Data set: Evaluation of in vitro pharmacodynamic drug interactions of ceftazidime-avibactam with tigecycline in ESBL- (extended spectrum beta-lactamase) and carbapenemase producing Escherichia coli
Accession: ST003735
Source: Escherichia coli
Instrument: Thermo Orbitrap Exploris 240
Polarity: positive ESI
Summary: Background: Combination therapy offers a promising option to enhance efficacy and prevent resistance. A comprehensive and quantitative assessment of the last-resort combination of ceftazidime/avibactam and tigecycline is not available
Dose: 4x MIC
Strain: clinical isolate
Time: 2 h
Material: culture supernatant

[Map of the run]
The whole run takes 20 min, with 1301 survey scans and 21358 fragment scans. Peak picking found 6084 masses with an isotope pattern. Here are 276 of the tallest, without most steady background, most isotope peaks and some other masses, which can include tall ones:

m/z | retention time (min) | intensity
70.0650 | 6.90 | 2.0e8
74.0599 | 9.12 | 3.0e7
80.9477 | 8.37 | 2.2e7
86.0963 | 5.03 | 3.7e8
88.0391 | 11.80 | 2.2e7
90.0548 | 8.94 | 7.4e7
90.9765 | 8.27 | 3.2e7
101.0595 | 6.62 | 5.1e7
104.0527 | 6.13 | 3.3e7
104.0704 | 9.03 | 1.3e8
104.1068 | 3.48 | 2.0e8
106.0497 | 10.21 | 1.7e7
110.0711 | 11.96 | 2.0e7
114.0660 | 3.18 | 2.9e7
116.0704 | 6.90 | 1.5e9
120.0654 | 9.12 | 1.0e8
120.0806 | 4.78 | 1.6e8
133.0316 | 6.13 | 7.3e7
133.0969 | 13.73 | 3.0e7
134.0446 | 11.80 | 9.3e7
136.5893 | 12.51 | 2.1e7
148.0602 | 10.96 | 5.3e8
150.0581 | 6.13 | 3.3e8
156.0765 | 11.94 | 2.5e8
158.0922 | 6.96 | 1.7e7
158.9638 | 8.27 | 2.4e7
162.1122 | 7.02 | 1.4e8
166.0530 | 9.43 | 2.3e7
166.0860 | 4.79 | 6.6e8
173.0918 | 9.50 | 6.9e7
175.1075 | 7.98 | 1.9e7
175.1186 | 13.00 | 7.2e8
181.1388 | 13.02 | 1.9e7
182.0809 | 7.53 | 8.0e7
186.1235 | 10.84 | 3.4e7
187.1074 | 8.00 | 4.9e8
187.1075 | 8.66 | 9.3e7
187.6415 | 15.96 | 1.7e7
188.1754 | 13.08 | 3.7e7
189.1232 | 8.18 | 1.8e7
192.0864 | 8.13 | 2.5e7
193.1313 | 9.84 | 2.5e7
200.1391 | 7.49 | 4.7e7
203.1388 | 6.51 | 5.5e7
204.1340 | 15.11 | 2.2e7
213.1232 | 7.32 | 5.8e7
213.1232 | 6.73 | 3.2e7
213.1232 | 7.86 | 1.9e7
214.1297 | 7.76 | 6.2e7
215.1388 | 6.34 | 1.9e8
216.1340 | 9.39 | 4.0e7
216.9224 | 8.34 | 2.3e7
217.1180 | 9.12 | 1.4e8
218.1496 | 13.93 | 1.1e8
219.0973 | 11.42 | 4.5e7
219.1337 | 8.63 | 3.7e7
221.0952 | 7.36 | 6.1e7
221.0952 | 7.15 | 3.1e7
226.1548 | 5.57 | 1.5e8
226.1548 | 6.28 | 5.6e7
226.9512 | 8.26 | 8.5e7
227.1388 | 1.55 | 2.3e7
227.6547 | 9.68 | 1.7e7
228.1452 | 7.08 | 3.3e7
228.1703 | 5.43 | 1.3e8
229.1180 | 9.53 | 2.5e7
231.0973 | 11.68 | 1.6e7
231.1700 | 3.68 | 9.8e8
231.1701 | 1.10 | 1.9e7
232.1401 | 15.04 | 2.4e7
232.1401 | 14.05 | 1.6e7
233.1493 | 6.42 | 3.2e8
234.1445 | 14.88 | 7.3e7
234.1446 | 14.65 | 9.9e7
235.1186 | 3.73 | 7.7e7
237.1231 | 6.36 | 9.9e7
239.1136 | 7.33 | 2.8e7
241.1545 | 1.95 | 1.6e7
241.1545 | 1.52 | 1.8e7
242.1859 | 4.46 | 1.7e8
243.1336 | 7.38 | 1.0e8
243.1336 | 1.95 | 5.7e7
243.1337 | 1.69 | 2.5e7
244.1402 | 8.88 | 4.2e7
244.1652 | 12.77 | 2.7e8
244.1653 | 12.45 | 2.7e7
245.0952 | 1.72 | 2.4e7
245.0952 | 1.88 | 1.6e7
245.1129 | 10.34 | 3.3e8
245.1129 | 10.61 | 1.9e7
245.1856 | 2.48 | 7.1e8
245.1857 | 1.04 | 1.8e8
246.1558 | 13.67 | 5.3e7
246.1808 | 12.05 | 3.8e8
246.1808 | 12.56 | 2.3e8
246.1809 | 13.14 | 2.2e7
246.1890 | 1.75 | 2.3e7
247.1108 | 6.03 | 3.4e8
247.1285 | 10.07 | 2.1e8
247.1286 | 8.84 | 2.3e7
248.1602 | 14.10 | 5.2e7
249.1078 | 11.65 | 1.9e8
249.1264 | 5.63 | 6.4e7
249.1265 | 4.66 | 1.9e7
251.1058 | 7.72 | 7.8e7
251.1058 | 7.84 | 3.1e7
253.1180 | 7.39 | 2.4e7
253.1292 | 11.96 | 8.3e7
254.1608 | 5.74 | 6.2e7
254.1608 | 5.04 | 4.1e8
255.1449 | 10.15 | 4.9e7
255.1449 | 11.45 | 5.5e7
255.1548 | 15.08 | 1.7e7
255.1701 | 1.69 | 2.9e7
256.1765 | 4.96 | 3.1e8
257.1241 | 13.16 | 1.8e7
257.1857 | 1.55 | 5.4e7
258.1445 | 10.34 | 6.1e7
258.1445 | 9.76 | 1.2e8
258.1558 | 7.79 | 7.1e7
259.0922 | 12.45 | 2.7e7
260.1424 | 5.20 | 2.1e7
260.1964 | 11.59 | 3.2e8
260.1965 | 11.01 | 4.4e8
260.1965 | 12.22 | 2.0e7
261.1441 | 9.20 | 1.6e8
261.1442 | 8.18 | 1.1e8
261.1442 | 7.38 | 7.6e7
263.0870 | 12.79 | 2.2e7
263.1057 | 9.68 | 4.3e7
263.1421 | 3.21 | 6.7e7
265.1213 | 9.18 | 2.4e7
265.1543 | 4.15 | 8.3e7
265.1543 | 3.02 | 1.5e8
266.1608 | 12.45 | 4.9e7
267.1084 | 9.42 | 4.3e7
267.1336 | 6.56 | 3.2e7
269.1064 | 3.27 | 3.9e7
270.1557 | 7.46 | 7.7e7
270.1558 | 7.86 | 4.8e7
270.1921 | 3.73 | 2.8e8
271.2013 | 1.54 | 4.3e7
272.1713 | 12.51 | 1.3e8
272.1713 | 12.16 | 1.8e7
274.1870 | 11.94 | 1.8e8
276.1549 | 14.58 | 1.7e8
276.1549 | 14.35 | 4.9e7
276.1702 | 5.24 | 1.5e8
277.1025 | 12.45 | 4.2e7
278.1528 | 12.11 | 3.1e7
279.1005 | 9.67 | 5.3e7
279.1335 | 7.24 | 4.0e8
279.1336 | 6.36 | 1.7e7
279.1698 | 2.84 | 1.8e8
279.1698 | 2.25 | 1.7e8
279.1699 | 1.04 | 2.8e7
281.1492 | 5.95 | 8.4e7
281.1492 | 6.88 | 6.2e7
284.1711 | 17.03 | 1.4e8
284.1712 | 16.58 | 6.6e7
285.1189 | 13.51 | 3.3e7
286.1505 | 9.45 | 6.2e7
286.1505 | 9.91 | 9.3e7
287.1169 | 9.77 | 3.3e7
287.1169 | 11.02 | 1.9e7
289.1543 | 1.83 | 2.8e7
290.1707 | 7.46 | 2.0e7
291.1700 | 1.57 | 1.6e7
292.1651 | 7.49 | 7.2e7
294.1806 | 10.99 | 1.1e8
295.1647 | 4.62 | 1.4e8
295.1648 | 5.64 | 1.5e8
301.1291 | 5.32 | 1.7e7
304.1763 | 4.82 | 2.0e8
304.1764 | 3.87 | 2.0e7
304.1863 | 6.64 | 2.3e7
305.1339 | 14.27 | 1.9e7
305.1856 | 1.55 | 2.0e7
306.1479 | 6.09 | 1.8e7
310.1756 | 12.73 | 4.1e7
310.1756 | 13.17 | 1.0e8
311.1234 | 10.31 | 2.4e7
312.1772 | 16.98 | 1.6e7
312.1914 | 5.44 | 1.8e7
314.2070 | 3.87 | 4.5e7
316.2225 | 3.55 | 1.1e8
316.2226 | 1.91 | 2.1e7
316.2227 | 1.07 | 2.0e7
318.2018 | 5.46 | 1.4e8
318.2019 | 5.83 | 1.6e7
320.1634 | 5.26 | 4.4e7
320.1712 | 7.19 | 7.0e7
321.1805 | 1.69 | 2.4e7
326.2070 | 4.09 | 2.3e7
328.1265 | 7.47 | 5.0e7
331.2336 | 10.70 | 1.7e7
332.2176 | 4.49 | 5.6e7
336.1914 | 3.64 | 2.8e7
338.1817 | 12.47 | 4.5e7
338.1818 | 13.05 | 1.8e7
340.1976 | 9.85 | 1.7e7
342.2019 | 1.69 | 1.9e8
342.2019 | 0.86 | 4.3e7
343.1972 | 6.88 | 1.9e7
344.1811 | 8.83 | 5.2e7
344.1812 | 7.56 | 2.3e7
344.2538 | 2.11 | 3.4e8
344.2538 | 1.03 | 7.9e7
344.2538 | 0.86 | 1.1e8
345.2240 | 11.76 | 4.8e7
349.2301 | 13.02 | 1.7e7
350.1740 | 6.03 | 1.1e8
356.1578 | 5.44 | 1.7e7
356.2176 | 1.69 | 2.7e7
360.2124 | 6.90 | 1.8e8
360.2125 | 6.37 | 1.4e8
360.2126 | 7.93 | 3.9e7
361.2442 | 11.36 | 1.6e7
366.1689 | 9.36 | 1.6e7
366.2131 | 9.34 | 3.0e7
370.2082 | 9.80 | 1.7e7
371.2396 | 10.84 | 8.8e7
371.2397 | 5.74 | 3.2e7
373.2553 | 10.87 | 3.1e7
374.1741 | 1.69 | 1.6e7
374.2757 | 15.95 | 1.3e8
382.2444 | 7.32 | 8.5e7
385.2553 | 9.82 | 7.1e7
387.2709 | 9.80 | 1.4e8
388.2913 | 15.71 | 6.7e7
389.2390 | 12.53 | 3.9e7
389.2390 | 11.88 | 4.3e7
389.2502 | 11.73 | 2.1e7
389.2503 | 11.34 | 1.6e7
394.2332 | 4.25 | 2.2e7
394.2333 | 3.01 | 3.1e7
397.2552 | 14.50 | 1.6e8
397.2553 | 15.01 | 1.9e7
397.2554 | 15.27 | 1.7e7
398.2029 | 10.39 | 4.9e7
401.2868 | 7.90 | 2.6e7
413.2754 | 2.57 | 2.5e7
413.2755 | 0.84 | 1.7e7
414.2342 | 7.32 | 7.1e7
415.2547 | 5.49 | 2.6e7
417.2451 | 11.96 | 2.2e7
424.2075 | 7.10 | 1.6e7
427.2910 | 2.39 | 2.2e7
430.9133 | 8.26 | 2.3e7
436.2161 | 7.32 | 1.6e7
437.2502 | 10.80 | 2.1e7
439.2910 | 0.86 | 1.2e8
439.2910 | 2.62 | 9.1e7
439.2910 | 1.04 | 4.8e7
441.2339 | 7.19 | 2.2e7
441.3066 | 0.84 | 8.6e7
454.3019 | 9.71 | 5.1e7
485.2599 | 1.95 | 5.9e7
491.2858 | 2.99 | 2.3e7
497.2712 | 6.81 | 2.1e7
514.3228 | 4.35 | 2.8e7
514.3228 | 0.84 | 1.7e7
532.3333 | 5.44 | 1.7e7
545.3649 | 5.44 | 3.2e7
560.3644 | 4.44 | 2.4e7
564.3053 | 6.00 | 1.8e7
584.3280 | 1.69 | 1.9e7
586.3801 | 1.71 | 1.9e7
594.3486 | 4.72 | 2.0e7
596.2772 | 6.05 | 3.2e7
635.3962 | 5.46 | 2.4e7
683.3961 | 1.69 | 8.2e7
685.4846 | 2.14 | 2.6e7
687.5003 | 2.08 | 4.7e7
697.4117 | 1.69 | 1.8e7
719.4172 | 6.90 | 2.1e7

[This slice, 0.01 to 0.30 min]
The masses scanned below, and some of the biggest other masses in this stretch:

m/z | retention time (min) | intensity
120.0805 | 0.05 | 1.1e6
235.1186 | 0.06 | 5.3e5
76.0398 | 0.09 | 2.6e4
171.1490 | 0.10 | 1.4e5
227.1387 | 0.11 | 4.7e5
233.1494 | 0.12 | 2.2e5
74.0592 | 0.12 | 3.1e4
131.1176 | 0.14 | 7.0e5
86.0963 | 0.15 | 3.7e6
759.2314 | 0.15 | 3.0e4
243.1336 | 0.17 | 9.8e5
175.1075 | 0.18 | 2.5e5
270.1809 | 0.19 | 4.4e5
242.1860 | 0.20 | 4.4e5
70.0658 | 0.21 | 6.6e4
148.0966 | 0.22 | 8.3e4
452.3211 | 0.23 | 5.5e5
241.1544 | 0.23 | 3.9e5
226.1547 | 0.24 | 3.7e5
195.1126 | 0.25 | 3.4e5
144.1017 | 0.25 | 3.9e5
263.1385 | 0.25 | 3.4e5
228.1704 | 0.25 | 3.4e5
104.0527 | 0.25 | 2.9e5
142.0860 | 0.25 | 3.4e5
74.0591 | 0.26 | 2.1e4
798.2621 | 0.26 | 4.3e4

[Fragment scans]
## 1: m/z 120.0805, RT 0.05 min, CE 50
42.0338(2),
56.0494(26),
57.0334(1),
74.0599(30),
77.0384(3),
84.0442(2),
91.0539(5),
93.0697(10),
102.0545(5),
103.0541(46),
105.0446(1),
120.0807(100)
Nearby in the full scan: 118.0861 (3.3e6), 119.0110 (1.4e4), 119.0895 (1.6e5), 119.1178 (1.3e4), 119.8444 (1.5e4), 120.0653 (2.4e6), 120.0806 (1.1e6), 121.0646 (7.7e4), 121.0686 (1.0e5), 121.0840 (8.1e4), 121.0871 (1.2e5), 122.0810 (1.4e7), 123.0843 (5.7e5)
Ion formula C8H10N+; adduct and structure open. May be an in-source fragment. Confidence 1.00.
Peak assignments: 42.0338 = C2H4N+ (loss of C6H6); 56.0494 = C3H6N+ (loss of C5H4); 77.0384 = C6H5+ (loss of C2H5N); 91.0539 = C7H7+ (loss of CH3N); 93.0697 = C7H9+ (loss of HCN); 103.0541 = C8H7+ (loss of NH3); 120.0807 = C8H10N+ (precursor)

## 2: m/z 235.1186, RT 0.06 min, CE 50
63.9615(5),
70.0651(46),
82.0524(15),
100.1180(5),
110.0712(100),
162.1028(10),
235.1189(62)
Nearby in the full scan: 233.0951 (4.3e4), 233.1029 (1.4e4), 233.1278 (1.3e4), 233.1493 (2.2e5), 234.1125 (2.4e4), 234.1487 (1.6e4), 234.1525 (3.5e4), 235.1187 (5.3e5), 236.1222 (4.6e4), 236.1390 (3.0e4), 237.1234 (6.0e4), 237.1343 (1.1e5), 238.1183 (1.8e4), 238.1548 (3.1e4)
Ion formula C11H15N4O2+; adduct and structure open. Confidence 1.00. Class: Carboxylic acids and derivatives.
Peak assignments: 70.0651 = C4H8N+; 110.0712 = C5H8N3+; 162.1028 = C9H12N3+ (loss of C2H3NO2); 235.1189 = C11H15N4O2+ (precursor)

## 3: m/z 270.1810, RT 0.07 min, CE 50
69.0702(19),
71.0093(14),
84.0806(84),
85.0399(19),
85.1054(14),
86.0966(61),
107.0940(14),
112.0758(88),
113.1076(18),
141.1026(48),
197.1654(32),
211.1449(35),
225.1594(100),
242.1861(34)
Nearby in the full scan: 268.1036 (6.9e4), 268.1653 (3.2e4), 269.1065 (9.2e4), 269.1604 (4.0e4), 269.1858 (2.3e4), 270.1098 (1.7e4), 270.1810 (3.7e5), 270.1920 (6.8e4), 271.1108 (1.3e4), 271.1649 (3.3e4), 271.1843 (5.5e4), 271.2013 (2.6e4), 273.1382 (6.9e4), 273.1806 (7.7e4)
Ion formula C13H24N3O3+; adduct and structure open. Confidence 0.94. Class: Carboxylic acids and derivatives.
Peak assignments: 69.0702 = C5H9+; 84.0806 = C5H10N+; 85.0399 = C3H5N2O+; 86.0966 = C5H12N+; 112.0758 = C6H10NO+; 113.1076 = C6H13N2+; 141.1026 = C7H13N2O+; 197.1654 = C11H21N2O+ (loss of C2H3NO2); 225.1594 = C12H21N2O2+ (loss of CH3NO); 242.1861 = C12H24N3O2+ (loss of CO)

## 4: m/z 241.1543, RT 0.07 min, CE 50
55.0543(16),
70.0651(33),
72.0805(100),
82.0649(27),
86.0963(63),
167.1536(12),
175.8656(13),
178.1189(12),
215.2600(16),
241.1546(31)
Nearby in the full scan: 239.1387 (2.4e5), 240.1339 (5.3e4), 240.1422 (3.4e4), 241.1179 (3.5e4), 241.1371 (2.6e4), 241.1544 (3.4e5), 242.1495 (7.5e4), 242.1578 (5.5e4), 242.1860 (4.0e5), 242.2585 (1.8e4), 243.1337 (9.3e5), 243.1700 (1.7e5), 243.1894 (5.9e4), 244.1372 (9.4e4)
Ion formula C12H21N2O3+; adduct and structure open. Confidence 1.00. Class: Carboxylic acids and derivatives.
Peak assignments: 55.0543 = C4H7+; 70.0651 = C4H8N+; 72.0805 = C4H10N+; 82.0649 = C5H8N+; 86.0963 = C5H12N+; 167.1536 = C10H19N2+ (loss of C2H2O3); 241.1546 = C12H21N2O3+ (precursor)

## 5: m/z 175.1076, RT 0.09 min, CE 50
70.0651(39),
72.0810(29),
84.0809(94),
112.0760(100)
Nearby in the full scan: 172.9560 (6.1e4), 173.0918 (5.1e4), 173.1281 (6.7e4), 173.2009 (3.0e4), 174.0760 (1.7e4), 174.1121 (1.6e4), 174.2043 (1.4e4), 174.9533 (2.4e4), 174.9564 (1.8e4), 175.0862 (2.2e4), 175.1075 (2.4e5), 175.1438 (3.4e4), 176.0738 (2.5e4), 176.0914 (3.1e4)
Ion formula C7H15N2O3+; adduct and structure open. Confidence 0.99. Class: Carboxylic acids and derivatives.
Chance of each structure for C7H14N2O3 [M+H]+: 0.14 N-epsilon-Formyl-L-lysine, NC(CCCCNC=O)C(=O)O; 0.86 not listed
Peak assignments: 70.0651 = C4H8N+; 72.0810 = C4H10N+; 84.0809 = C5H10N+ (loss of C2H5NO3); 112.0760 = C6H10NO+ (loss of CH5NO2)

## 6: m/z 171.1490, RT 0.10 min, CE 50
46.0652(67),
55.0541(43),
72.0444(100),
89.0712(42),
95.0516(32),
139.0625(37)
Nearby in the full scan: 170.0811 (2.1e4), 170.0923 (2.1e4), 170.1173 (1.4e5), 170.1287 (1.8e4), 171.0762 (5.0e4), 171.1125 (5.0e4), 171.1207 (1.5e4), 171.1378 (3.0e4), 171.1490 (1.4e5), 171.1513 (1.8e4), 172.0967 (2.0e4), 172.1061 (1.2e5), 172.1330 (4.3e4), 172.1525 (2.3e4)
C9H19N2O+; most likely C9H18N2O as [M+H]+. No structure assigned. Confidence 0.97. Class: Organic carbonic acids and derivatives.
Chance of each structure for C9H18N2O [M+H]+: 0.19 3-Cyclohexyl-1,1-dimethylurea, CN(C)C(=O)NC1CCCCC1; 0.81 not listed
Peak assignments: 46.0652 = C2H8N+; 55.0541 = C4H7+; 72.0444 = C3H6NO+ (loss of C6H13N); 89.0712 = C3H9N2O+ (loss of C6H10)

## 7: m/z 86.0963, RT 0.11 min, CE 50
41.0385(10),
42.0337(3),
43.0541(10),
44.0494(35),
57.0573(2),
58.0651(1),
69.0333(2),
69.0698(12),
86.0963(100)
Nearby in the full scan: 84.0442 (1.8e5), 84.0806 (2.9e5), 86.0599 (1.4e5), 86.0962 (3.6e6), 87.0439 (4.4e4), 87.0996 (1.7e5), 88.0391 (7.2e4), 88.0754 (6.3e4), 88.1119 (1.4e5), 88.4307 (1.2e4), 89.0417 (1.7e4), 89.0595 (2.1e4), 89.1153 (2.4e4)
Ion formula C5H12N+; adduct and structure open. May be an in-source fragment. Confidence 1.00.
Peak assignments: 41.0385 = C3H5+ (loss of C2H7N); 42.0337 = C2H4N+ (loss of C3H8); 43.0541 = C3H7+ (loss of C2H5N); 44.0494 = C2H6N+ (loss of C3H6); 69.0698 = C5H9+ (loss of NH3); 86.0963 = C5H12N+ (precursor)

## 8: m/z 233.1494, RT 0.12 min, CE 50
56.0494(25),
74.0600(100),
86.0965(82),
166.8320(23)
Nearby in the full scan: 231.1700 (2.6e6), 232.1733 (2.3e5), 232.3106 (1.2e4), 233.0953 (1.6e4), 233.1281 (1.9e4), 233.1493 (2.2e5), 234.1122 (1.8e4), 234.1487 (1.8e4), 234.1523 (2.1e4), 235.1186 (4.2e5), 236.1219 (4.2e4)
C10H21N2O4+; most likely C10H20N2O4 as [M+H]+. No structure assigned. Confidence 0.99. Class: Carboxylic acids and derivatives.
Chance of each structure for C10H20N2O4 [M+H]+: 0.11 Threonylleucine, CC(C)CC(NC(=O)C(N)C(C)O)C(=O)O; 0.05 Thr-Ile, CCC(C)C(NC(=O)C(N)C(C)O)C(=O)O; 0.84 not listed
Peak assignments: 56.0494 = C3H6N+; 74.0600 = C3H8NO+; 86.0965 = C5H12N+

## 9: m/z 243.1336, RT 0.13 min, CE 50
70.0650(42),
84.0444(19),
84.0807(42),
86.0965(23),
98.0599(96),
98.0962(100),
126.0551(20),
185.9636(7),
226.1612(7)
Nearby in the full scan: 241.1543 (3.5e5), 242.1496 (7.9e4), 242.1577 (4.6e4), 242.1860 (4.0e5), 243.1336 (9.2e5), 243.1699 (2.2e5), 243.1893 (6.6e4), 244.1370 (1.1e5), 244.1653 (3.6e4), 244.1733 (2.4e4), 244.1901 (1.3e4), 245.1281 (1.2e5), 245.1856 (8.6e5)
Ion formula C11H19N2O4+; adduct and structure open. Confidence 0.99.
Peak assignments: 70.0650 = C4H8N+; 84.0444 = C4H6NO+; 84.0807 = C5H10N+; 86.0965 = C5H12N+; 98.0599 = C5H8NO+; 98.0962 = C6H12N+; 126.0551 = C6H8NO2+

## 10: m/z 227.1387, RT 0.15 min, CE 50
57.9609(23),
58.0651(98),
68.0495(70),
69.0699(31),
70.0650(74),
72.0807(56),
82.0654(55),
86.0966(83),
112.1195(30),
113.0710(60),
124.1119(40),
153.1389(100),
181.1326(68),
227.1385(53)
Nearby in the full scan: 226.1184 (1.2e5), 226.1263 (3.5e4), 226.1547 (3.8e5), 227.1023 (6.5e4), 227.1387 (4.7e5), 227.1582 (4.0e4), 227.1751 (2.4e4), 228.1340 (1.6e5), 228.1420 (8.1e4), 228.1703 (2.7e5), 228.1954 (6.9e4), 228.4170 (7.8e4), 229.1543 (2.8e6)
C11H19N2O3+; most likely C11H18N2O3 as [M+H]+. No structure assigned. Confidence 0.95. Class: Carboxylic acids and derivatives.
Chance of each structure for C11H18N2O3 [M+H]+: 0.12 cyclo(L-Leu-L-4-Hyp), CC(C)CC1NC(=O)C2CC(O)CN2C1=O; 0.10 CC(C)CC1NC(=O)C2C(O)CCN2C1=O; 0.07 CCC(C)C1NC(=O)C2C(O)CCN2C1=O; 0.04 CCC(C)C1NC(=O)C2CCC(O)N2C1=O; 0.04 Staphyloamide A, CCC(C)C1NC(=O)C2(O)CCCN2C1=O; 0.63 not listed
Peak assignments: 58.0651 = C3H8N+; 68.0495 = C4H6N+; 69.0699 = C5H9+; 70.0650 = C4H8N+; 72.0807 = C4H10N+; 82.0654 = C5H8N+; 86.0966 = C5H12N+; 113.0710 = C5H9N2O+; 124.1119 = C8H14N+; 153.1389 = C9H17N2+ (loss of C2H2O3); 181.1326 = C10H17N2O+ (loss of CH2O2); 227.1385 = C11H19N2O3+ (precursor)

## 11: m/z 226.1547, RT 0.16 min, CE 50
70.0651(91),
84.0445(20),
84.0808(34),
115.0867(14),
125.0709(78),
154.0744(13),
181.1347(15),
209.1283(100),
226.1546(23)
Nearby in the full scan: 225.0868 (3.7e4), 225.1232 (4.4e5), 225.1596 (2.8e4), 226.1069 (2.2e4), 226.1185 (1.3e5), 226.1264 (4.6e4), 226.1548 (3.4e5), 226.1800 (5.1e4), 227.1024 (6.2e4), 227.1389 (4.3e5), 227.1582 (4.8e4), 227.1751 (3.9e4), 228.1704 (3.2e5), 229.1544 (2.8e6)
Ion formula C11H20N3O2+; adduct and structure open. Confidence 0.99. Class: Carboxylic acids and derivatives.
Peak assignments: 70.0651 = C4H8N+; 84.0445 = C4H6NO+; 84.0808 = C5H10N+; 115.0867 = C5H11N2O+; 125.0709 = C6H9N2O+; 154.0744 = C7H10N2O2+•; 209.1283 = C11H17N2O2+ (loss of NH3); 226.1546 = C11H20N3O2+ (precursor)

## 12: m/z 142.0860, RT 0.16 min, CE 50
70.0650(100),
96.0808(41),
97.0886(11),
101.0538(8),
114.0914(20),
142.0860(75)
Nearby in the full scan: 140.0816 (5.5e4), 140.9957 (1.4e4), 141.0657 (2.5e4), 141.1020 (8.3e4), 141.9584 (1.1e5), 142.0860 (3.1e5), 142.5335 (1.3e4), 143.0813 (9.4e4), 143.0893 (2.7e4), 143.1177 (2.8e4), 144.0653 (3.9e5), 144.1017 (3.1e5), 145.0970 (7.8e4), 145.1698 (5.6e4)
Ion formula C7H12NO2+; adduct and structure open. Confidence 1.00.
Chance of each structure for C7H11NO2 [M+H]+: 0.14 CC1OC(=O)C2CCCN12; 0.86 not listed
Peak assignments: 70.0650 = C4H8N+ (loss of C3H4O2); 96.0808 = C6H10N+ (loss of CH2O2); 114.0914 = C6H12NO+ (loss of CO); 142.0860 = C7H12NO2+ (precursor)

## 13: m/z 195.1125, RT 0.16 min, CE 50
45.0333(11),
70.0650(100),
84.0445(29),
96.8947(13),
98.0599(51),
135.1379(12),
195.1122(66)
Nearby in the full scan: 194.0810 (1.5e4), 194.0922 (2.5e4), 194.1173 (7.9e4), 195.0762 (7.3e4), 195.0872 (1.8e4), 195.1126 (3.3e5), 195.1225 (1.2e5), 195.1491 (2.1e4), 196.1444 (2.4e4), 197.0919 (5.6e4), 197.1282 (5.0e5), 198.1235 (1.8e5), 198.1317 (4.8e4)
Ion formula C10H15N2O2+; adduct and structure open. Confidence 1.00.
Peak assignments: 45.0333 = C2H5O+; 70.0650 = C4H8N+; 84.0445 = C4H6NO+; 98.0599 = C5H8NO+ (loss of C5H7NO); 195.1122 = C10H15N2O2+ (precursor)

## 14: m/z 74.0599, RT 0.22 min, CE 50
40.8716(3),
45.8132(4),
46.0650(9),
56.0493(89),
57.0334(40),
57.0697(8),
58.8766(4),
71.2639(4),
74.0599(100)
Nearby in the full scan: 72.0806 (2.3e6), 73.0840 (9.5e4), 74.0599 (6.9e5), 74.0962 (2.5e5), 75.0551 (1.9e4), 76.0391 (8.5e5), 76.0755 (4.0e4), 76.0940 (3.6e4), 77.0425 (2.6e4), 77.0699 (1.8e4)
C3H8NO+; most likely C3H7NO as [M+H]+. No structure assigned. Confidence 0.89.
Chance of each structure for C3H7NO [M+H]+: 0.39 Aminoacetone, CC(=O)CN; 0.09 Propanamide, CCC(N)=O; 0.03 2-aminoprop-2-en-1-ol, C=C(N)CO; 0.49 not listed
Peak assignments: 46.0650 = C2H8N+ (loss of CO); 56.0493 = C3H6N+ (loss of H2O); 57.0334 = C3H5O+ (loss of NH3); 74.0599 = C3H8NO+ (precursor)

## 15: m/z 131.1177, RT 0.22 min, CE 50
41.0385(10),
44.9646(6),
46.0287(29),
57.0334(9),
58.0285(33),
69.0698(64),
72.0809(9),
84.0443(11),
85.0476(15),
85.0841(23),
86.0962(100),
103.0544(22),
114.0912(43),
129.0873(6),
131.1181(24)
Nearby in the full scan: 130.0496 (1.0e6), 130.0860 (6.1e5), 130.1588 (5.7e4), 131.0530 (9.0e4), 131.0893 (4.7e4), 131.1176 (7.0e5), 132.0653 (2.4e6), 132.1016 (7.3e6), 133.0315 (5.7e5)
C6H15N2O+; most likely C6H14N2O as [M+H]+. No structure assigned. Confidence 0.97. Class: Carboxylic acids and derivatives.
Chance of each structure for C6H14N2O [M+H]+: 0.45 N-(5-aminopentyl)formamide, NCCCCCNC=O; 0.55 not listed
Peak assignments: 41.0385 = C3H5+ (loss of C3H10N2O); 46.0287 = CH4NO+ (loss of C5H11N); 57.0334 = C3H5O+ (loss of C3H10N2); 58.0285 = C2H4NO+ (loss of C4H11N); 69.0698 = C5H9+ (loss of CH6N2O); 72.0809 = C4H10N+ (loss of C2H5NO); 86.0962 = C5H12N+ (loss of CH3NO); 114.0912 = C6H12NO+ (loss of NH3); 131.1181 = C6H15N2O+ (precursor)

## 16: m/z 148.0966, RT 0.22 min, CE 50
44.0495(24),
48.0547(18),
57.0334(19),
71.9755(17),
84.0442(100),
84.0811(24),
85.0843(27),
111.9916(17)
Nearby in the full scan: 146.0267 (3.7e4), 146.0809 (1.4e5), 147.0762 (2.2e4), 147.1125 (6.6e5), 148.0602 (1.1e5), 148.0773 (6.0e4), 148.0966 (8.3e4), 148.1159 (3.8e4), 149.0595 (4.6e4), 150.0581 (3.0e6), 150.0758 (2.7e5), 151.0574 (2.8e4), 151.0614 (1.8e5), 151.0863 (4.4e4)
Ion formula C6H14NO3+; adduct and structure open. Confidence 1.00.
Peak assignments: 44.0495 = C2H6N+; 57.0334 = C3H5O+ (loss of C3H9NO2); 84.0442 = C4H6NO+; 84.0811 = C5H10N+ (loss of CH2O2 + H2O)

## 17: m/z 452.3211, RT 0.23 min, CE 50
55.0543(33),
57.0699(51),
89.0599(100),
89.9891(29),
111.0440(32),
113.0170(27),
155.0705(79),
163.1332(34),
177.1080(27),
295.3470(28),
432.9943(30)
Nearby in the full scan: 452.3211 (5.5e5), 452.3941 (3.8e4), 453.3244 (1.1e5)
[M+NH4]+ of C22H42O8; probably Bis[2-(2-butoxyethoxy)ethyl] hexandioate, CCCCOCCOCCOC(=O)CCCCC(=O)OCCOCCOCCCC or a near isomer. Confidence 0.90.
Chance of each structure for C22H42O8 [M+NH4]+: 0.39 Bis[2-(2-butoxyethoxy)ethyl] hexandioate, CCCCOCCOCCOC(=O)CCCCC(=O)OCCOCCOCCCC; 0.61 not listed
Peak assignments: 55.0543 = C4H7+; 57.0699 = C4H9+; 89.0599 = C4H9O2+; 111.0440 = C6H7O2+; 155.0705 = C8H11O3+; 163.1332 = C8H19O3+

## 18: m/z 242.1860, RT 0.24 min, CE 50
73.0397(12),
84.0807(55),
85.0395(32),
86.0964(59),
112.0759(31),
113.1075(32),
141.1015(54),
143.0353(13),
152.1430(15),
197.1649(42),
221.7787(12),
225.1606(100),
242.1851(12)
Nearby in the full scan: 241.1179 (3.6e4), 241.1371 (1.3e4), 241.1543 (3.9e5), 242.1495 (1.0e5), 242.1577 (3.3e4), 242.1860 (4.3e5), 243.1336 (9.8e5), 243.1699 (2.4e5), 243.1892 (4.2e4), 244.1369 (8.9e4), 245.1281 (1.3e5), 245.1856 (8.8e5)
C12H24N3O2+; most likely C12H23N3O2 as [M+H]+. No structure assigned. Confidence 0.74.
Chance of each structure for C12H23N3O2 [M+H]+: 0.34 3-(4-aminobutyl)-6-(2-methylpropyl)piperazine-2,5-dione, CC(C)CC1NC(=O)C(CCCCN)NC1=O; 0.12 3-(4-aminobutyl)-6-[(2S)-butan-2-yl]piperazine-2,5-dione, CCC(C)C1NC(=O)C(CCCCN)NC1=O (in silico); 0.54 not listed
Peak assignments: 73.0397 = C2H5N2O+; 84.0807 = C5H10N+; 85.0395 = C3H5N2O+; 86.0964 = C5H12N+; 112.0759 = C6H10NO+; 113.1075 = C6H13N2+; 141.1015 = C7H13N2O+; 152.1430 = C10H18N+ (loss of C2H6N2O2); 197.1649 = C11H21N2O+ (loss of CH3NO); 242.1851 = C12H24N3O2+ (precursor)

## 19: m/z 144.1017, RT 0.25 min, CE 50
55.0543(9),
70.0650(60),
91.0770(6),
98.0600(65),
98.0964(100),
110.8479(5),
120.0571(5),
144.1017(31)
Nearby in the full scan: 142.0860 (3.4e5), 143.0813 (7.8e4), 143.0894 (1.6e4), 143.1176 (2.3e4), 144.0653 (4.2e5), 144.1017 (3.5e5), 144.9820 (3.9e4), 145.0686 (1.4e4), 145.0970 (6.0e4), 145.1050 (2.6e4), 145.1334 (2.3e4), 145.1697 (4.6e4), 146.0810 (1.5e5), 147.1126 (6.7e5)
Ion formula C7H14NO2+; adduct and structure open. Confidence 1.00.
Peak assignments: 55.0543 = C4H7+ (loss of C3H7NO2); 70.0650 = C4H8N+ (loss of C3H6O2); 98.0600 = C5H8NO+ (loss of C2H6O); 98.0964 = C6H12N+ (loss of CH2O2); 144.1017 = C7H14NO2+ (precursor)

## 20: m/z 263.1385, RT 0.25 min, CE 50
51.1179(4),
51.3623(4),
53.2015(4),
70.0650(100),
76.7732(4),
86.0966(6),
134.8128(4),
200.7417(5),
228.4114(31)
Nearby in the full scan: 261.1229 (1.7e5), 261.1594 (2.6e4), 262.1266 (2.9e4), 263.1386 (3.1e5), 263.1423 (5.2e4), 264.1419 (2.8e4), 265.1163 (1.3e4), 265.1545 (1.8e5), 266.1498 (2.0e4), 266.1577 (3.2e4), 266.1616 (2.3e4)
C14H19N2O3+; most likely C14H18N2O3 as [M+H]+. No structure assigned. Confidence 0.90.
Chance of each structure for C14H18N2O3 [M+H]+: 0.30 Prolylyphenylalanine, O=C(O)C(Cc1ccccc1)NC(=O)C1CCCN1; 0.70 not listed
Peak assignments: 70.0650 = C4H8N+; 86.0966 = C5H12N+

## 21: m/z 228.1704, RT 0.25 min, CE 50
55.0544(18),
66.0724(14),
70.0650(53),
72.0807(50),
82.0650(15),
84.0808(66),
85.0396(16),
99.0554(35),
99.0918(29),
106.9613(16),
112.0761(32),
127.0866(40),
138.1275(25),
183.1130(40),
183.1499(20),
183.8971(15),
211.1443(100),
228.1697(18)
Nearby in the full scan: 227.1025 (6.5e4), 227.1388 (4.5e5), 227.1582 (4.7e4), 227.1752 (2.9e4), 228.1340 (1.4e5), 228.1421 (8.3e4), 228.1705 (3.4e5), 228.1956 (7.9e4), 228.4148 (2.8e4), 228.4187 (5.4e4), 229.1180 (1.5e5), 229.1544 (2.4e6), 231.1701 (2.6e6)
Ion formula C11H22N3O2+; adduct and structure open. Confidence 0.97.
Peak assignments: 55.0544 = C4H7+; 70.0650 = C4H8N+; 72.0807 = C4H10N+; 82.0650 = C5H8N+; 84.0808 = C5H10N+; 85.0396 = C3H5N2O+; 99.0554 = C4H7N2O+; 99.0918 = C5H11N2+; 112.0761 = C6H10NO+; 127.0866 = C6H11N2O+; 138.1275 = C9H16N+ (loss of C2H6N2O2); 183.1130 = C9H15N2O2+ (loss of C2H7N); 183.1499 = C10H19N2O+ (loss of CH3NO); 211.1443 = C11H19N2O2+ (loss of NH3); 228.1697 = C11H22N3O2+ (precursor)

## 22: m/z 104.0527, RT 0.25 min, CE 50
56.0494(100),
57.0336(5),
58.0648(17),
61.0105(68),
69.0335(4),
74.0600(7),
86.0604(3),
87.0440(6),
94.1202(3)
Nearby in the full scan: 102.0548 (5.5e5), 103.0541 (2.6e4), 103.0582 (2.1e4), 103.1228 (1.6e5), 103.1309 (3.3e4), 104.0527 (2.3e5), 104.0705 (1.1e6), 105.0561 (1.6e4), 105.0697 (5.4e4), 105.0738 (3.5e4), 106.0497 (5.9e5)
C4H10NS+; most likely C4H9NS as [M+H]+. No structure assigned. Confidence 0.93.
Chance of each structure for C4H9NS [M+H]+: 0.17 CSCCC=N (in silico); 0.10 1-(methylsulfanylmethyl)aziridine, CSCN1CC1; 0.05 N-(methylsulfanylmethyl)ethenamine, C=CNCSC; 0.68 not listed
Peak assignments: 56.0494 = C3H6N+ (loss of CH4S); 58.0648 = C3H8N+ (loss of CH2S); 61.0105 = C2H5S+ (loss of C2H5N)

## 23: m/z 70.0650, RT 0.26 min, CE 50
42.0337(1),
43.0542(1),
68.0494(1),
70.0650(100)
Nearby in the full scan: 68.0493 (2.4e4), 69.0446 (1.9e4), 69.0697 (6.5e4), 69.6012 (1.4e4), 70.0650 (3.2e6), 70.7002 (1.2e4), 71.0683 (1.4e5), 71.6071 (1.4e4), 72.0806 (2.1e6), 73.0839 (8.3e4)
Ion formula C4H8N+; adduct and structure open. May be an in-source fragment. Confidence 0.99.
Peak assignments: 42.0337 = C2H4N+ (loss of C2H4); 43.0542 = C3H7+ (loss of HCN); 70.0650 = C4H8N+ (precursor)

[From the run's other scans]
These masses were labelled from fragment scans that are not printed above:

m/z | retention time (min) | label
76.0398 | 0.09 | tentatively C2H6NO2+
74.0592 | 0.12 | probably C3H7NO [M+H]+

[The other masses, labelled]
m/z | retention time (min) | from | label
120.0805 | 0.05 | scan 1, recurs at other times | C8H10N+ (perhaps background, or a peak's tail)
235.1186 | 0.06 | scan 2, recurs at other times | C11H15N4O2+ (perhaps background, or a peak's tail)
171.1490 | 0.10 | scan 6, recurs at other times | probably C9H18N2O [M+H]+ (perhaps background, or a peak's tail)
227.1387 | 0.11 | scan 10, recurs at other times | probably C11H18N2O3 [M+H]+ (perhaps background, or a peak's tail)
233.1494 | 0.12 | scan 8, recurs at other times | probably C10H20N2O4 [M+H]+ (perhaps background, or a peak's tail)
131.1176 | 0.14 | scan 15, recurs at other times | probably C6H14N2O [M+H]+ (perhaps background, or a peak's tail)
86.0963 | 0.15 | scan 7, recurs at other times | C5H12N+ (perhaps background, or a peak's tail)
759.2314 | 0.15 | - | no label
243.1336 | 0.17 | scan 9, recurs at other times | C11H19N2O4+ (perhaps background, or a peak's tail)
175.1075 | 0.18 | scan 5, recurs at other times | C7H15N2O3+ (perhaps background, or a peak's tail)
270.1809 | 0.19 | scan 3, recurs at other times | C13H24N3O3+ (perhaps background, or a peak's tail)
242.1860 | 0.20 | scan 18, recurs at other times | probably C12H23N3O2 [M+H]+ (perhaps background, or a peak's tail)
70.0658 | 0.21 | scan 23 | C4H8N+
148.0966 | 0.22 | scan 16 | C6H14NO3+
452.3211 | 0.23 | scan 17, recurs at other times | likely Bis[2-(2-butoxyethoxy)ethyl] hexandioate or an isomer, C22H42O8 [M+NH4]+, usually a lab contaminant (perhaps background, or a peak's tail)
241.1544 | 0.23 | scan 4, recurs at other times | C12H21N2O3+ (perhaps background, or a peak's tail)
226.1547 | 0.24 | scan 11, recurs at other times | C11H20N3O2+ (perhaps background, or a peak's tail)
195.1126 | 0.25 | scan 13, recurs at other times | C10H15N2O2+ (perhaps background, or a peak's tail)
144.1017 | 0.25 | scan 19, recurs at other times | C7H14NO2+ (perhaps background, or a peak's tail)
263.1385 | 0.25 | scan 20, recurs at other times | probably C14H18N2O3 [M+H]+ (perhaps background, or a peak's tail)
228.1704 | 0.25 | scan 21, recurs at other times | C11H22N3O2+ (perhaps background, or a peak's tail)
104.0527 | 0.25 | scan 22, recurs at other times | probably C4H9NS [M+H]+ (perhaps background, or a peak's tail)
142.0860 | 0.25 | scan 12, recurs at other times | C7H12NO2+ (perhaps background, or a peak's tail)
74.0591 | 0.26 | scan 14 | probably C3H7NO [M+H]+
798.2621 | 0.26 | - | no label